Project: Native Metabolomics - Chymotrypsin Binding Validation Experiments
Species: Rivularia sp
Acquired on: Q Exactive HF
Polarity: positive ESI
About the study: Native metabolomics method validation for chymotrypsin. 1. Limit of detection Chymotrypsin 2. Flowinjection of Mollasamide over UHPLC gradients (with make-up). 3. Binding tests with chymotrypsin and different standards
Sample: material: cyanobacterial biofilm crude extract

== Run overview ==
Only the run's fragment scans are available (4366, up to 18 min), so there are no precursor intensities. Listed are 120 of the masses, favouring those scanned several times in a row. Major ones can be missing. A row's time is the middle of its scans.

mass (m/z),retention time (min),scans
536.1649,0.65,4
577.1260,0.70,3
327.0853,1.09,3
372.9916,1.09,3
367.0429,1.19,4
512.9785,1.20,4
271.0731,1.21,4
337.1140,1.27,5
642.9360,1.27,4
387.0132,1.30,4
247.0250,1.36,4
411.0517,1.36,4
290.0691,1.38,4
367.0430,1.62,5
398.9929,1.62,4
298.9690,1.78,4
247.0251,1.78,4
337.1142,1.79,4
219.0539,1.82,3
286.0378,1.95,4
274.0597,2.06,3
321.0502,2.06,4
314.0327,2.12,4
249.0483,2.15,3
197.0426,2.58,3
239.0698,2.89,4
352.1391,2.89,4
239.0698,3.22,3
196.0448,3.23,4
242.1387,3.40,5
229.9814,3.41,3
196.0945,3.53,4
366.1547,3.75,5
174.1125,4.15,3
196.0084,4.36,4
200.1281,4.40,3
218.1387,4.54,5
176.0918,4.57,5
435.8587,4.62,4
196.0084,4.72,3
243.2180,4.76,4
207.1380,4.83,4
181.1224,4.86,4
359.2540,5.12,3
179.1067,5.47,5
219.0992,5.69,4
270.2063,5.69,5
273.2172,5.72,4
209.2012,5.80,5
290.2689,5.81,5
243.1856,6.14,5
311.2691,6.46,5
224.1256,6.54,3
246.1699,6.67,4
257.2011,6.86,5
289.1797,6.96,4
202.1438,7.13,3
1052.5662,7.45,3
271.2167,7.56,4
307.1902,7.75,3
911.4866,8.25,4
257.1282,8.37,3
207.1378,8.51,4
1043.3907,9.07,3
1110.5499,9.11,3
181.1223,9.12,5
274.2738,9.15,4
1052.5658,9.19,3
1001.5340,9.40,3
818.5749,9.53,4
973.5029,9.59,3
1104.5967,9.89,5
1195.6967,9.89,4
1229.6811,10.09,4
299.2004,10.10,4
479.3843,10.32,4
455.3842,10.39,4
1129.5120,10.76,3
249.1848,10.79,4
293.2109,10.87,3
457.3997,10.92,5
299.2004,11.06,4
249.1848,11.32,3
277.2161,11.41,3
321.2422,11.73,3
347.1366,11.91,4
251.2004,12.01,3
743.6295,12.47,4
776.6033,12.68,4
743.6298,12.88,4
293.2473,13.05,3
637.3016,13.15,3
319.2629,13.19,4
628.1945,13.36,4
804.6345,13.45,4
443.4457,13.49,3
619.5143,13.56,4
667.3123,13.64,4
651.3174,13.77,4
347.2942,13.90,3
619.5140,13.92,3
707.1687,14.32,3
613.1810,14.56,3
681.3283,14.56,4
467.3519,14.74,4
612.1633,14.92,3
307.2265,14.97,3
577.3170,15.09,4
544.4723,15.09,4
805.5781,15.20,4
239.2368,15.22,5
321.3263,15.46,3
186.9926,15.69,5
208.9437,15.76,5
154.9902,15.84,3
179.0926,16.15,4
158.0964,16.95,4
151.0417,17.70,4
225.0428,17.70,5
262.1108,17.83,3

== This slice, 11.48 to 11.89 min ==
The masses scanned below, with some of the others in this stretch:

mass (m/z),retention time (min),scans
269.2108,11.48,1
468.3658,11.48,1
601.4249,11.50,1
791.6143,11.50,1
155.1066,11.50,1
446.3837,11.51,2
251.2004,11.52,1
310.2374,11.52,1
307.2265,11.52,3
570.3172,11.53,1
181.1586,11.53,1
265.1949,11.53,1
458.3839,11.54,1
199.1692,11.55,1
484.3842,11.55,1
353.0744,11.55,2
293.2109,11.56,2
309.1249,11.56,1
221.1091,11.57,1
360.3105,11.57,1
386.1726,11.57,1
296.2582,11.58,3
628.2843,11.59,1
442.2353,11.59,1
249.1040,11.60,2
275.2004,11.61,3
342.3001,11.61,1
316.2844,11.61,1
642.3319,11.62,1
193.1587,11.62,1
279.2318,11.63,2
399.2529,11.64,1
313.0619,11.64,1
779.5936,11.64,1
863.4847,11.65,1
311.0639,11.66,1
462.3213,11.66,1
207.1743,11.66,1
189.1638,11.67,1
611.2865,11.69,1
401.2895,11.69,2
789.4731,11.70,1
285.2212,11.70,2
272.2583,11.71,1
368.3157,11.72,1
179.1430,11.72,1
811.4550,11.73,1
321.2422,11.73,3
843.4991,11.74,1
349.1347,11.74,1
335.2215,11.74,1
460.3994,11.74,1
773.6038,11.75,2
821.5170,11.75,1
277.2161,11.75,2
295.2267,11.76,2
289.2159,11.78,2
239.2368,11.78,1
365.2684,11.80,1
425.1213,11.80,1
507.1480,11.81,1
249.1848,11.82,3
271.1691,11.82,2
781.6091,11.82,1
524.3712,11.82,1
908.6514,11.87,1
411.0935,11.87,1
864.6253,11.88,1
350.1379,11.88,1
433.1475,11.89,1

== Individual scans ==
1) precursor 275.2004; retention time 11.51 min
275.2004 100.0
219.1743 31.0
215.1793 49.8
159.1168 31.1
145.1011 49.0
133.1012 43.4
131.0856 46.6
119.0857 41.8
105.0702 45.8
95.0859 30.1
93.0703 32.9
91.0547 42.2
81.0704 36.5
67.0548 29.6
The ion is C18H27O2+. Confidence 1.00. Class: Fatty Acyls.
Structure candidates for C18H28O3 [M+H-H2O]+, most likely first:
FA 18:4+1O, CCC=CCC1C(=O)C=CC1CCCCCCCC(=O)O, p=12%
10-OPDA, CCC=CCC1C=CC(=O)C1CCCCCCCC(=O)O, p=3%
none of these, p=85%
Peaks:
275.2004: C18H27O2+ precursor
219.1743: C15H23O+
215.1793: C16H23+
159.1168: C12H15+
145.1011: C11H13+
133.1012: C10H13+
131.0856: C10H11+
119.0857: C9H11+
105.0702: C8H9+
95.0859: C7H11+
93.0703: C7H9+
91.0547: C7H7+
81.0704: C6H9+
67.0548: C5H7+

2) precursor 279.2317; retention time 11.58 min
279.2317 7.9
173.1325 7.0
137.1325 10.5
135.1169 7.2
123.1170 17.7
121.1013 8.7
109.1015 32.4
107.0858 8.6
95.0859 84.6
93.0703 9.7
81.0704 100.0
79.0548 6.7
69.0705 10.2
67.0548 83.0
The ion is C18H31O2+. Confidence 1.00. Class: Fatty Acyls.
Peaks:
279.2317: C18H31O2+ precursor
137.1325: C10H17+
135.1169: C10H15+
123.1170: C9H15+
121.1013: C9H13+
109.1015: C8H13+
107.0858: C8H11+
95.0859: C7H11+
93.0703: C7H9+
81.0704: C6H9+
79.0548: C6H7+
69.0705: C5H9+
67.0548: C5H7+

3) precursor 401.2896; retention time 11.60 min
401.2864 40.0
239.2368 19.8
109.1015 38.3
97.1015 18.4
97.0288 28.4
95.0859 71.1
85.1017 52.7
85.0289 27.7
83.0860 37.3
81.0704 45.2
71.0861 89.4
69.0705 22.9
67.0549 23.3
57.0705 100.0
The ion is C22H41O6+. Confidence 1.00.
Peaks:
401.2864: C22H41O6+ precursor
239.2368: C16H31O+
109.1015: C8H13+
97.1015: C7H13+
97.0288: C5H5O2+
95.0859: C7H11+
85.1017: C6H13+
85.0289: C4H5O2+
83.0860: C6H11+
81.0704: C6H9+
71.0861: C5H11+
69.0705: C5H9+
67.0549: C5H7+
57.0705: C4H9+

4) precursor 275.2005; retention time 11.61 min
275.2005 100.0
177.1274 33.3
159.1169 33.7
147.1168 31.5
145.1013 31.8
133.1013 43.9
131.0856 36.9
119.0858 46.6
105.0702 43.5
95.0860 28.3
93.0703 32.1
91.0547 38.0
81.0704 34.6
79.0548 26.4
The ion is C18H27O2+. Confidence 1.00. Class: Fatty Acyls.
Peaks:
275.2005: C18H27O2+ precursor
177.1274: C12H17O+
159.1169: C12H15+
147.1168: C11H15+
145.1013: C11H13+
133.1013: C10H13+
131.0856: C10H11+
119.0858: C9H11+
105.0702: C8H9+
95.0860: C7H11+
93.0703: C7H9+
91.0547: C7H7+
81.0704: C6H9+
79.0548: C6H7+

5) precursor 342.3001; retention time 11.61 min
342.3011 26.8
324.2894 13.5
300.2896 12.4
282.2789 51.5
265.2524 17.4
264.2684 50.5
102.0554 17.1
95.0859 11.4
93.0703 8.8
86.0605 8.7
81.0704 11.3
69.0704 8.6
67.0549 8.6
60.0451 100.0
Probably Cer 20:0;O3, C20H41NO4, as [M+H-H2O]+. Confidence 0.73.
Peaks:
342.3011: C20H40NO3+ precursor
300.2896: C18H38NO2+
282.2789: C18H36NO+
265.2524: C18H33O+
264.2684: C18H34N+
102.0554: C4H8NO2+
95.0859: C7H11+
93.0703: C7H9+
86.0605: C4H8NO+
81.0704: C6H9+
69.0704: C5H9+
67.0549: C5H7+
60.0451: C2H6NO+

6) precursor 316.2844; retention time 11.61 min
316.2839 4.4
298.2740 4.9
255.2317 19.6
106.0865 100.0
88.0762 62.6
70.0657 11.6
Likely N,N-bis(2-hydroxyethyl)tetradecanamide, CCCCCCCCCCCCCC(=O)N(CCO)CCO or a close isomer (C18H37NO3, [M+H]+). Confidence 0.73. Class: Fatty Acyls.
Peaks:
316.2839: C18H38NO3+ precursor
298.2740: C18H36NO2+
255.2317: C16H31O2+
106.0865: C4H12NO2+
88.0762: C4H10NO+
70.0657: C4H8N+

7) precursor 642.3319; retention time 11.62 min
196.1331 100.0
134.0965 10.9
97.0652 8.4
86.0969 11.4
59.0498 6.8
Formula candidates: C41H44N3O4+, score 0.35. Low-mass fragments fit 134.0965 C9H12N+, 97.0652 C6H9O+, 86.0969 C5H12N+.

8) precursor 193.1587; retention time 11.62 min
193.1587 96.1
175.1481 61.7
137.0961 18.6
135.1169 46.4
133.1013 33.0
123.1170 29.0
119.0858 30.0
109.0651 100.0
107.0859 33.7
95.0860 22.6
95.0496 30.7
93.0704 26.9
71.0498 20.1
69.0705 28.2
The ion is C13H21O+. Confidence 1.00.
Structure candidates for C13H20O [M+H]+, most likely first:
Ionone, CC(=O)C=CC1C(C)=CCCC1(C)C, p=39%
pseudoionone, CC(=O)C=CC=C(C)CCC=C(C)C, p=10%
7-methyl-4-propan-2-yl-1,3,3a,4,5,7a-hexahydroinden-2-one, CC1=CCC(C(C)C)C2CC(=O)CC12, p=4%
none of these, p=47%
Peaks:
193.1587: C13H21O+ precursor
175.1481: C13H19+
137.0961: C9H13O+
135.1169: C10H15+
133.1013: C10H13+
123.1170: C9H15+
119.0858: C9H11+
109.0651: C7H9O+
107.0859: C8H11+
95.0860: C7H11+
95.0496: C6H7O+
93.0704: C7H9+
71.0498: C4H7O+
69.0705: C5H9+

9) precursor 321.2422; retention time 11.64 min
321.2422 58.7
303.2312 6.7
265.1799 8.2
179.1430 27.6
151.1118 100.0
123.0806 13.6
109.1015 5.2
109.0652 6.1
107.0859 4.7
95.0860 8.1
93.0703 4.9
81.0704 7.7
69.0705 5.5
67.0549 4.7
The ion is C20H33O3+. Confidence 1.00.
Peaks:
321.2422: C20H33O3+ precursor
265.1799: C16H25O3+
179.1430: C12H19O+
151.1118: C10H15O+
123.0806: C8H11O+
109.1015: C8H13+
109.0652: C7H9O+
107.0859: C8H11+
95.0860: C7H11+
93.0703: C7H9+
81.0704: C6H9+
69.0705: C5H9+
67.0549: C5H7+

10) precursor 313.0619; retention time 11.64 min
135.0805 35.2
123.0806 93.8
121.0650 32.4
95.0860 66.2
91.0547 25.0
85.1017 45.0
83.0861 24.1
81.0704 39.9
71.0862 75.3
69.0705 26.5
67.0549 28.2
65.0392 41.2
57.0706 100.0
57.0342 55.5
Low-mass fragments fit 121.0650 C8H9O+, 95.0860 C7H11+, 91.0547 C7H7+, 85.1017 C6H13+, 83.0861 C6H11+, 81.0704 C6H9+, 71.0862 C5H11+, 69.0705 C5H9+, 67.0549 C5H7+. Commonly read as 91.0547 (benzyl or tropylium), though other structures fit.

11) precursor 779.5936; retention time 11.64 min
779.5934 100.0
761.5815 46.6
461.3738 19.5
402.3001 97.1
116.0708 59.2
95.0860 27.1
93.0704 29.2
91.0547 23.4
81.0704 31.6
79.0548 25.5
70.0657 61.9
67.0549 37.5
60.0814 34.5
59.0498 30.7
Low-mass fragments fit 116.0708 C5H10NO2+, 95.0860 C7H11+, 93.0704 C7H9+, 91.0547 C7H7+, 81.0704 C6H9+, 79.0548 C6H7+, 70.0657 C4H8N+, 67.0549 C5H7+. Commonly read as 91.0547 (benzyl or tropylium), 70.0657 (proline immonium), though other structures fit.

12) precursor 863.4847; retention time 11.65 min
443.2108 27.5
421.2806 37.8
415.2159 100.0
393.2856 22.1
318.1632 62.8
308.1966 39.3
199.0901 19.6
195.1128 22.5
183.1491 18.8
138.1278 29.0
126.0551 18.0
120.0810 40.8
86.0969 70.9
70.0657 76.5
Low-mass fragments fit 138.1278 C9H16N+, 126.0551 C6H8NO2+, 120.0810 C8H10N+, 86.0969 C5H12N+, 70.0657 C4H8N+. Commonly read as 120.0810 (phenylalanine immonium), 86.0969 (leucine or isoleucine immonium), 70.0657 (proline immonium), though other structures fit.

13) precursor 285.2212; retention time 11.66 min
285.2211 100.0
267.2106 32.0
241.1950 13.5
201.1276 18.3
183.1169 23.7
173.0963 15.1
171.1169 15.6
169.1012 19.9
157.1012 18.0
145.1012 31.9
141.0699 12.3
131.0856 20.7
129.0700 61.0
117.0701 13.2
The ion is C20H29O+. Confidence 1.00.
Peaks:
285.2211: C20H29O+ precursor
267.2106: C20H27+
241.1950: C18H25+
201.1276: C14H17O+
183.1169: C14H15+
173.0963: C12H13O+
171.1169: C13H15+
169.1012: C13H13+
157.1012: C12H13+
145.1012: C11H13+
141.0699: C11H9+
131.0856: C10H11+
129.0700: C10H9+
117.0701: C9H9+

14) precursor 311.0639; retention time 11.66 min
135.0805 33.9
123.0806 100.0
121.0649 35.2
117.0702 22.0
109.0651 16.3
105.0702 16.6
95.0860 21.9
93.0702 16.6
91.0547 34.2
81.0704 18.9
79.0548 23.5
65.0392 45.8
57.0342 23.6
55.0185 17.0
Formula candidates: C9H16N2O8P+, score 0.11. Low-mass fragments fit 121.0649 C8H9O+, 117.0702 C9H9+, 109.0651 C7H9O+, 105.0702 C8H9+, 95.0860 C7H11+, 93.0702 C7H9+, 91.0547 C7H7+, 81.0704 C6H9+, 79.0548 C6H7+, 65.0392 C5H5+. Commonly read as 91.0547 (benzyl or tropylium), though other structures fit.

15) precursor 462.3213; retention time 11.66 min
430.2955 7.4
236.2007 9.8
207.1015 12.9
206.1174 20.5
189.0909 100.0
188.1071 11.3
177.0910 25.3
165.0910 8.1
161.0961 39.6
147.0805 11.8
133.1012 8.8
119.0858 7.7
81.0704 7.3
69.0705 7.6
The ion is C27H44NO5+. Confidence 0.99.
Peaks:
430.2955: C26H40NO4+
236.2007: C15H26NO+
207.1015: C12H15O3+
206.1174: C12H16NO2+
189.0909: C12H13O2+
188.1071: C12H14NO+
177.0910: C11H13O2+
165.0910: C10H13O2+
161.0961: C11H13O+
147.0805: C10H11O+
133.1012: C10H13+
119.0858: C9H11+
81.0704: C6H9+
69.0705: C5H9+

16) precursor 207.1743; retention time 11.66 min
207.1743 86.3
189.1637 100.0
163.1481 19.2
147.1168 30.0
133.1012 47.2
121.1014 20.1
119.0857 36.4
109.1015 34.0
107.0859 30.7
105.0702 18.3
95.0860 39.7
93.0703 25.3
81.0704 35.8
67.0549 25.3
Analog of b-Caryophyllene oxide (C=C1CCC2OC2(C)CCC2C1CC2(C)C); mass difference -14.0157, -CH2. Likely C14H22O, observed as [M+H]+. Suggests one CH2 fewer (demethylated form or lower homolog).
Peaks:
207.1743: C14H23O+ precursor
189.1637: C14H21+
163.1481: C12H19+
147.1168: C11H15+
133.1012: C10H13+
121.1014: C9H13+
119.0857: C9H11+
109.1015: C8H13+
107.0859: C8H11+
105.0702: C8H9+
95.0860: C7H11+
93.0703: C7H9+
81.0704: C6H9+
67.0549: C5H7+

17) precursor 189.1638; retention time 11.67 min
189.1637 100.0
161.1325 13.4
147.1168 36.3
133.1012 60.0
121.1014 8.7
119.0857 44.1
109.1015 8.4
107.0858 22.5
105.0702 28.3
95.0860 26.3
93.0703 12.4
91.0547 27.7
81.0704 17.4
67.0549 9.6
Elutes with scan 16, and together they fit one molecule, C14H22O, as [M+H]+ there and [M+H-H2O]+ here. So this ion is probably C14H21+.
Peaks:
189.1637: C14H21+ precursor
161.1325: C12H17+
147.1168: C11H15+
133.1012: C10H13+
121.1014: C9H13+
119.0857: C9H11+
109.1015: C8H13+
107.0858: C8H11+
105.0702: C8H9+
95.0860: C7H11+
93.0703: C7H9+
91.0547: C7H7+
81.0704: C6H9+
67.0549: C5H7+

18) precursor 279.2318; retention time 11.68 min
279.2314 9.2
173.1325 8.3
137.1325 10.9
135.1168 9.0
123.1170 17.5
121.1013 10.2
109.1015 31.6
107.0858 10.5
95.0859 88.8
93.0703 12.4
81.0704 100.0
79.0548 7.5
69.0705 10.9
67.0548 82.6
The ion is C18H31O2+. Confidence 1.00. Class: Fatty Acyls.
Peaks:
279.2314: C18H31O2+ precursor
137.1325: C10H17+
135.1168: C10H15+
123.1170: C9H15+
121.1013: C9H13+
109.1015: C8H13+
107.0858: C8H11+
95.0859: C7H11+
93.0703: C7H9+
81.0704: C6H9+
79.0548: C6H7+
69.0705: C5H9+
67.0548: C5H7+

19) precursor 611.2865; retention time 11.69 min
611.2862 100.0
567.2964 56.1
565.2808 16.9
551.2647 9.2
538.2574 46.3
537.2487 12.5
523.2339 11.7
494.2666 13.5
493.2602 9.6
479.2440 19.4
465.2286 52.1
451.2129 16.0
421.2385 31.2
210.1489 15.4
C35H39N4O6+; most likely C35H38N4O6 as [M+H]+. No structure assigned. Confidence 0.96. Class: Tetrapyrroles and derivatives.
Structure candidates for C35H38N4O6 [M+H]+, most likely first:
CCC1=C(C)C2=NC1=CC1=NC(=C(CC(=O)OC)C3=NC(=CC4=NC(=C2)C(CC)=C4C)C(C)C3CCC(=O)O)C(C(=O)O)=C1C (in silico), p=6%
CCC1c2cc3[nH]c4c(c3C)C(=O)C(C(=O)O)c4c3nc(cc4[nH]c(cc(n2)C1C)c(C(C)=O)c4C)C(C)C3CCC(=O)OC, p=6%
none of these, p=88%
Peaks:
611.2862: C35H39N4O6+ precursor
567.2964: C34H39N4O4+
565.2808: C34H37N4O4+
538.2574: C32H34N4O4+•
523.2339: C31H31N4O4+
210.1489: C12H20NO2+

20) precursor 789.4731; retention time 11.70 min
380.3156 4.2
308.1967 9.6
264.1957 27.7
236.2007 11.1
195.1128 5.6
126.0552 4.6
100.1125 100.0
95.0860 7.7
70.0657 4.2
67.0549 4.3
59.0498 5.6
Low-mass fragments fit 100.1125 C6H14N+, 95.0860 C7H11+.

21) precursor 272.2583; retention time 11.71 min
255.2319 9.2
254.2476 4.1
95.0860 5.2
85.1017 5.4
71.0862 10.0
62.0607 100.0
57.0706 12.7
[M+H]+ of C16H33NO2; a weak lead is Myristoyl Ethanolamide, CCCCCCCCCCCCCC(=O)NCCO or something close to it. Confidence 0.68. Class: Organonitrogen compounds.
Structure candidates for C16H33NO2 [M+H]+, most likely first:
Myristoyl Ethanolamide, CCCCCCCCCCCCCC(=O)NCCO, p=45%
none of these, p=55%
Peaks:
255.2319: C16H31O2+
254.2476: C16H32NO+
95.0860: C7H11+
85.1017: C6H13+
71.0862: C5H11+
62.0607: C2H8NO+
57.0706: C4H9+

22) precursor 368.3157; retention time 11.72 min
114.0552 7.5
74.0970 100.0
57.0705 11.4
C22H42NO3+; most likely C22H41NO3 as [M+H]+. No structure assigned. Confidence 0.88.
Peaks:
114.0552: C5H8NO2+
74.0970: C4H12N+
57.0705: C4H9+

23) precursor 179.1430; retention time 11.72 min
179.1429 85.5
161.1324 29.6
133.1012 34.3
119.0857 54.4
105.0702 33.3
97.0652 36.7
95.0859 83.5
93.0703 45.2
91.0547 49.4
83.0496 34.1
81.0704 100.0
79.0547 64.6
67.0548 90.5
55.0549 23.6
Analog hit: FA 18:2 | [M+H-H2O]+ | delta -84.0939 | -C6H12. That gives C12H19O+.
Peaks:
179.1429: C12H19O+ precursor
161.1324: C12H17+
133.1012: C10H13+
119.0857: C9H11+
105.0702: C8H9+
97.0652: C6H9O+
95.0859: C7H11+
93.0703: C7H9+
91.0547: C7H7+
83.0496: C5H7O+
81.0704: C6H9+
79.0547: C6H7+
67.0548: C5H7+
55.0549: C4H7+

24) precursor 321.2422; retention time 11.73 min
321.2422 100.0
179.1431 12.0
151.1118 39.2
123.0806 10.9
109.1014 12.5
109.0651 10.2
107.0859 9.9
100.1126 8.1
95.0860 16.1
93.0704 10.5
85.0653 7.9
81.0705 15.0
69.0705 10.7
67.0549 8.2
The ion is C20H33O3+. Confidence 1.00.
Peaks:
321.2422: C20H33O3+ precursor
179.1431: C12H19O+
151.1118: C10H15O+
123.0806: C8H11O+
109.1014: C8H13+
109.0651: C7H9O+
107.0859: C8H11+
95.0860: C7H11+
93.0704: C7H9+
85.0653: C5H9O+
81.0705: C6H9+
69.0705: C5H9+
67.0549: C5H7+

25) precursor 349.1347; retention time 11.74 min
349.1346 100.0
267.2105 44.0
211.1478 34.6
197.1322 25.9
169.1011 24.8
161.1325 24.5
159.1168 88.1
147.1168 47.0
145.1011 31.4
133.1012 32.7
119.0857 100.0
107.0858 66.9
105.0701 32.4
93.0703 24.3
Formula candidates: C22H22O2P+, score 0.44. Low-mass fragments fit 159.1168 C12H15+, 147.1168 C11H15+, 133.1012 C10H13+, 119.0857 C9H11+, 107.0858 C8H11+, 105.0701 C8H9+, 93.0703 C7H9+.

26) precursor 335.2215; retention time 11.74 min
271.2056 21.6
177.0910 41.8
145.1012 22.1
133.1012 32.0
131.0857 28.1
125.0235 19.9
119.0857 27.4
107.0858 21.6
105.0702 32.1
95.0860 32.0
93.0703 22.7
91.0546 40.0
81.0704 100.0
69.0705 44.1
C20H31O4+; most likely C20H30O4 as [M+H]+. No structure assigned. Confidence 0.82.
Peaks:
271.2056: C19H27O+
177.0910: C11H13O2+
145.1012: C11H13+
133.1012: C10H13+
131.0857: C10H11+
125.0235: C6H5O3+
119.0857: C9H11+
107.0858: C8H11+
105.0702: C8H9+
95.0860: C7H11+
93.0703: C7H9+
91.0546: C7H7+
81.0704: C6H9+
69.0705: C5H9+

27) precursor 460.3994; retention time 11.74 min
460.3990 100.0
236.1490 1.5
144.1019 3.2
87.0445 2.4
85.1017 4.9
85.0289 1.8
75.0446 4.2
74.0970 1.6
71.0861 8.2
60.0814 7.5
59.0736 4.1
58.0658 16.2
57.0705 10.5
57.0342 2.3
Tentatively the lipid LDGTS O-16:0 (C26H54NO5, [M]+). Confidence 0.61.
Peaks:
460.3990: C26H54NO5+ precursor
236.1490: C10H22NO5+
144.1019: C7H14NO2+
87.0445: C4H7O2+
85.1017: C6H13+
85.0289: C4H5O2+
75.0446: C3H7O2+
74.0970: C4H12N+
71.0861: C5H11+
60.0814: C3H10N+
58.0658: C3H8N+
57.0705: C4H9+
57.0342: C3H5O+

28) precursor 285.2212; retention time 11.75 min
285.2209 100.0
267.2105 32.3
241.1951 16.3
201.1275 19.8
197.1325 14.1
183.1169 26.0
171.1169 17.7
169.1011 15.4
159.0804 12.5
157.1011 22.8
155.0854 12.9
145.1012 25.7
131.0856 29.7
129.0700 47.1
The ion is C20H29O+. Confidence 1.00.
Peaks:
285.2209: C20H29O+ precursor
267.2105: C20H27+
241.1951: C18H25+
201.1275: C14H17O+
197.1325: C15H17+
183.1169: C14H15+
171.1169: C13H15+
169.1011: C13H13+
159.0804: C11H11O+
157.1011: C12H13+
155.0854: C12H11+
145.1012: C11H13+
131.0856: C10H11+
129.0700: C10H9+

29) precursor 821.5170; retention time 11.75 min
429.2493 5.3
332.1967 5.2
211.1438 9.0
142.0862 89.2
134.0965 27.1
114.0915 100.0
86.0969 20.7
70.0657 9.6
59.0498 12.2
Low-mass fragments fit 142.0862 C7H12NO2+, 134.0965 C9H12N+, 114.0915 C6H12NO+, 86.0969 C5H12N+, 70.0657 C4H8N+. Commonly read as 86.0969 (leucine or isoleucine immonium), though other structures fit.

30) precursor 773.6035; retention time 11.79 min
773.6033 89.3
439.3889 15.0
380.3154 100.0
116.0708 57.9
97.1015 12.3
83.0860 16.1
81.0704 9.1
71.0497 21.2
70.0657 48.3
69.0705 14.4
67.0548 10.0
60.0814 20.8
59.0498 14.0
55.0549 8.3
Low-mass fragments fit 116.0708 C5H10NO2+, 97.1015 C7H13+, 83.0860 C6H11+, 81.0704 C6H9+, 71.0497 C4H7O+, 70.0657 C4H8N+, 69.0705 C5H9+, 67.0548 C5H7+. Commonly read as 70.0657 (proline immonium), though other structures fit.

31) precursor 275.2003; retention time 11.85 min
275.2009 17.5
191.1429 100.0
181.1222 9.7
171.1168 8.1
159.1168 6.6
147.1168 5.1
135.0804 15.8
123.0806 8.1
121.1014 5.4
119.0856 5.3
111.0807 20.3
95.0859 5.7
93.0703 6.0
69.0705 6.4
The ion is C18H27O2+. Confidence 1.00.
Structure candidates for C18H26O2 [M+H]+, most likely first:
CC(=O)C=CC=C(C)C=CC12OC1(C)CCCC2(C)C, p=36%
CC(=O)CCC=C(C)C=CC1=C(C)C(=O)CCC1(C)C, p=17%
CC(=O)CCC=C(C)C=CC1C(C)=CC(=O)CC1(C)C, p=4%
CC(=O)C=CC1(C)C(C)CCC2(C)C(C)=CC(=O)CC21, p=4%
none of these, p=39%
Peaks:
275.2009: C18H27O2+ precursor
191.1429: C13H19O+
181.1222: C11H17O2+
171.1168: C13H15+
159.1168: C12H15+
147.1168: C11H15+
135.0804: C9H11O+
123.0806: C8H11O+
121.1014: C9H13+
119.0856: C9H11+
111.0807: C7H11O+
95.0859: C7H11+
93.0703: C7H9+
69.0705: C5H9+

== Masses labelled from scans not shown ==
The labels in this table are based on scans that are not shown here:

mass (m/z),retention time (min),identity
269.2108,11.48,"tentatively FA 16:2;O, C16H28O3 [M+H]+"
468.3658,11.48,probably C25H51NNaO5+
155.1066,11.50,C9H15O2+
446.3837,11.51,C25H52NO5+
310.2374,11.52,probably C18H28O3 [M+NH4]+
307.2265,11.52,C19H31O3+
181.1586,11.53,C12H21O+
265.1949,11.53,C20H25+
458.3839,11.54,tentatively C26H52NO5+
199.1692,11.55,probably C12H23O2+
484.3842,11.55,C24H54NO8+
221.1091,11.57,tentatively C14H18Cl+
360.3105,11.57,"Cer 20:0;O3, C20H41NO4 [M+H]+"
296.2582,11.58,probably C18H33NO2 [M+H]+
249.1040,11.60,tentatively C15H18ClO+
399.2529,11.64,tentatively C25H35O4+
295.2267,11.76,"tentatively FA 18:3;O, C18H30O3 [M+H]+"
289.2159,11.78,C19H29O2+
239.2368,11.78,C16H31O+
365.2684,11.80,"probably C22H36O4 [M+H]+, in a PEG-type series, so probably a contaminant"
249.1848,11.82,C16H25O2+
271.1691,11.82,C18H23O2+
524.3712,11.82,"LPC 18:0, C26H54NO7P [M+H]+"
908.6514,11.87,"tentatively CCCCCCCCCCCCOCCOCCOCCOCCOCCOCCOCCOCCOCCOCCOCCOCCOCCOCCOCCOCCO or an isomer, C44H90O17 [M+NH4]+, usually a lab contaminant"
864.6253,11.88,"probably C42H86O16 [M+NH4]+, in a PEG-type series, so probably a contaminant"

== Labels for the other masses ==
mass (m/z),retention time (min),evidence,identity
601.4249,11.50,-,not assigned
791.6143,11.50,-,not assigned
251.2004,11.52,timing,probably [M+H-H2O]+ of the molecule that gives 269.2108 (tentatively FA 16:2;O)
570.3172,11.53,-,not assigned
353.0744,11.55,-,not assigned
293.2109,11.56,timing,probably [M+H]+ of the molecule that gives 310.2374 (C18H28O3)
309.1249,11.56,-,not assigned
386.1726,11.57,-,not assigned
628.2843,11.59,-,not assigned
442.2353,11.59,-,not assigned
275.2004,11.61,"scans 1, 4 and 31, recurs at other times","C18H27O2+ (perhaps background, or a peak's tail)"
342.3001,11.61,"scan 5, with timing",probably [M+H-H2O]+ of the molecule that gives 360.3105 (Cer 20:0;O3)
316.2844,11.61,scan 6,"likely N,N-bis(2-hydroxyethyl)tetradecanamide or an isomer, C18H37NO3 [M+H]+, usually a lab contaminant"
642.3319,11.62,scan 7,not assigned
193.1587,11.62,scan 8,C13H21O+
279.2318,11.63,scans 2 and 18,C18H31O2+
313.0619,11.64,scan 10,not assigned
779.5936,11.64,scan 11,not assigned
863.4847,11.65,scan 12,not assigned
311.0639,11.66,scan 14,not assigned
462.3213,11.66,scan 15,C27H44NO5+
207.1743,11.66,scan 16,probably C14H22O [M+H]+
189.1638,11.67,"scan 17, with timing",probably [M+H-H2O]+ of the molecule that gives 207.1743 (C14H22O)
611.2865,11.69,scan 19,probably C35H38N4O6 [M+H]+
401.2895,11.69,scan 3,C22H41O6+
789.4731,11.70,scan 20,not assigned
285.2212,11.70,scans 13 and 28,C20H29O+
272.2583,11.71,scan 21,"tentatively Myristoyl Ethanolamide or an isomer, C16H33NO2 [M+H]+"
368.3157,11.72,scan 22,probably C22H41NO3 [M+H]+
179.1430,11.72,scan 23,C12H19O+
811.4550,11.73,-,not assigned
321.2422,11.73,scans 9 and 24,"C20H33O3+, in a PEG-type series, so probably a contaminant"
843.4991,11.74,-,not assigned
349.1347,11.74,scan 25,not assigned
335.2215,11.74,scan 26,probably C20H30O4 [M+H]+
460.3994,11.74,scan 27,"tentatively LDGTS O-16:0, C26H54NO5 [M]+"
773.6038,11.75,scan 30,not assigned
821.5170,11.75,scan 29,not assigned
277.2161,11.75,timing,probably [M+H-H2O]+ of the molecule that gives 295.2267 (tentatively FA 18:3;O)
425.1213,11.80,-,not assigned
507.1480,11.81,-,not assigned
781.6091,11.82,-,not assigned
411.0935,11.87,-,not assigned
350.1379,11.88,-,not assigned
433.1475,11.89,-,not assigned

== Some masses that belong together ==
- At 11.48 min, 2 masses probably come from one molecule, tentatively FA 16:2;O (C16H28O3): 269.2108 [M+H]+ and 251.2004 [M+H-H2O]+.
- At 11.52 min, 2 masses probably come from one molecule, C18H28O3: 310.2374 [M+NH4]+ and 293.2109 [M+H]+.
- At 11.57 min, 2 masses probably come from one molecule, Cer 20:0;O3 (C20H41NO4): 360.3105 [M+H]+ and 342.3001 [M+H-H2O]+.
- At 11.66 min, 2 masses probably come from one molecule, C14H22O: 207.1743 [M+H]+ and 189.1638 [M+H-H2O]+.
- At 11.76 min, 2 masses probably come from one molecule, tentatively FA 18:3;O (C18H30O3): 295.2267 [M+H]+ and 277.2161 [M+H-H2O]+.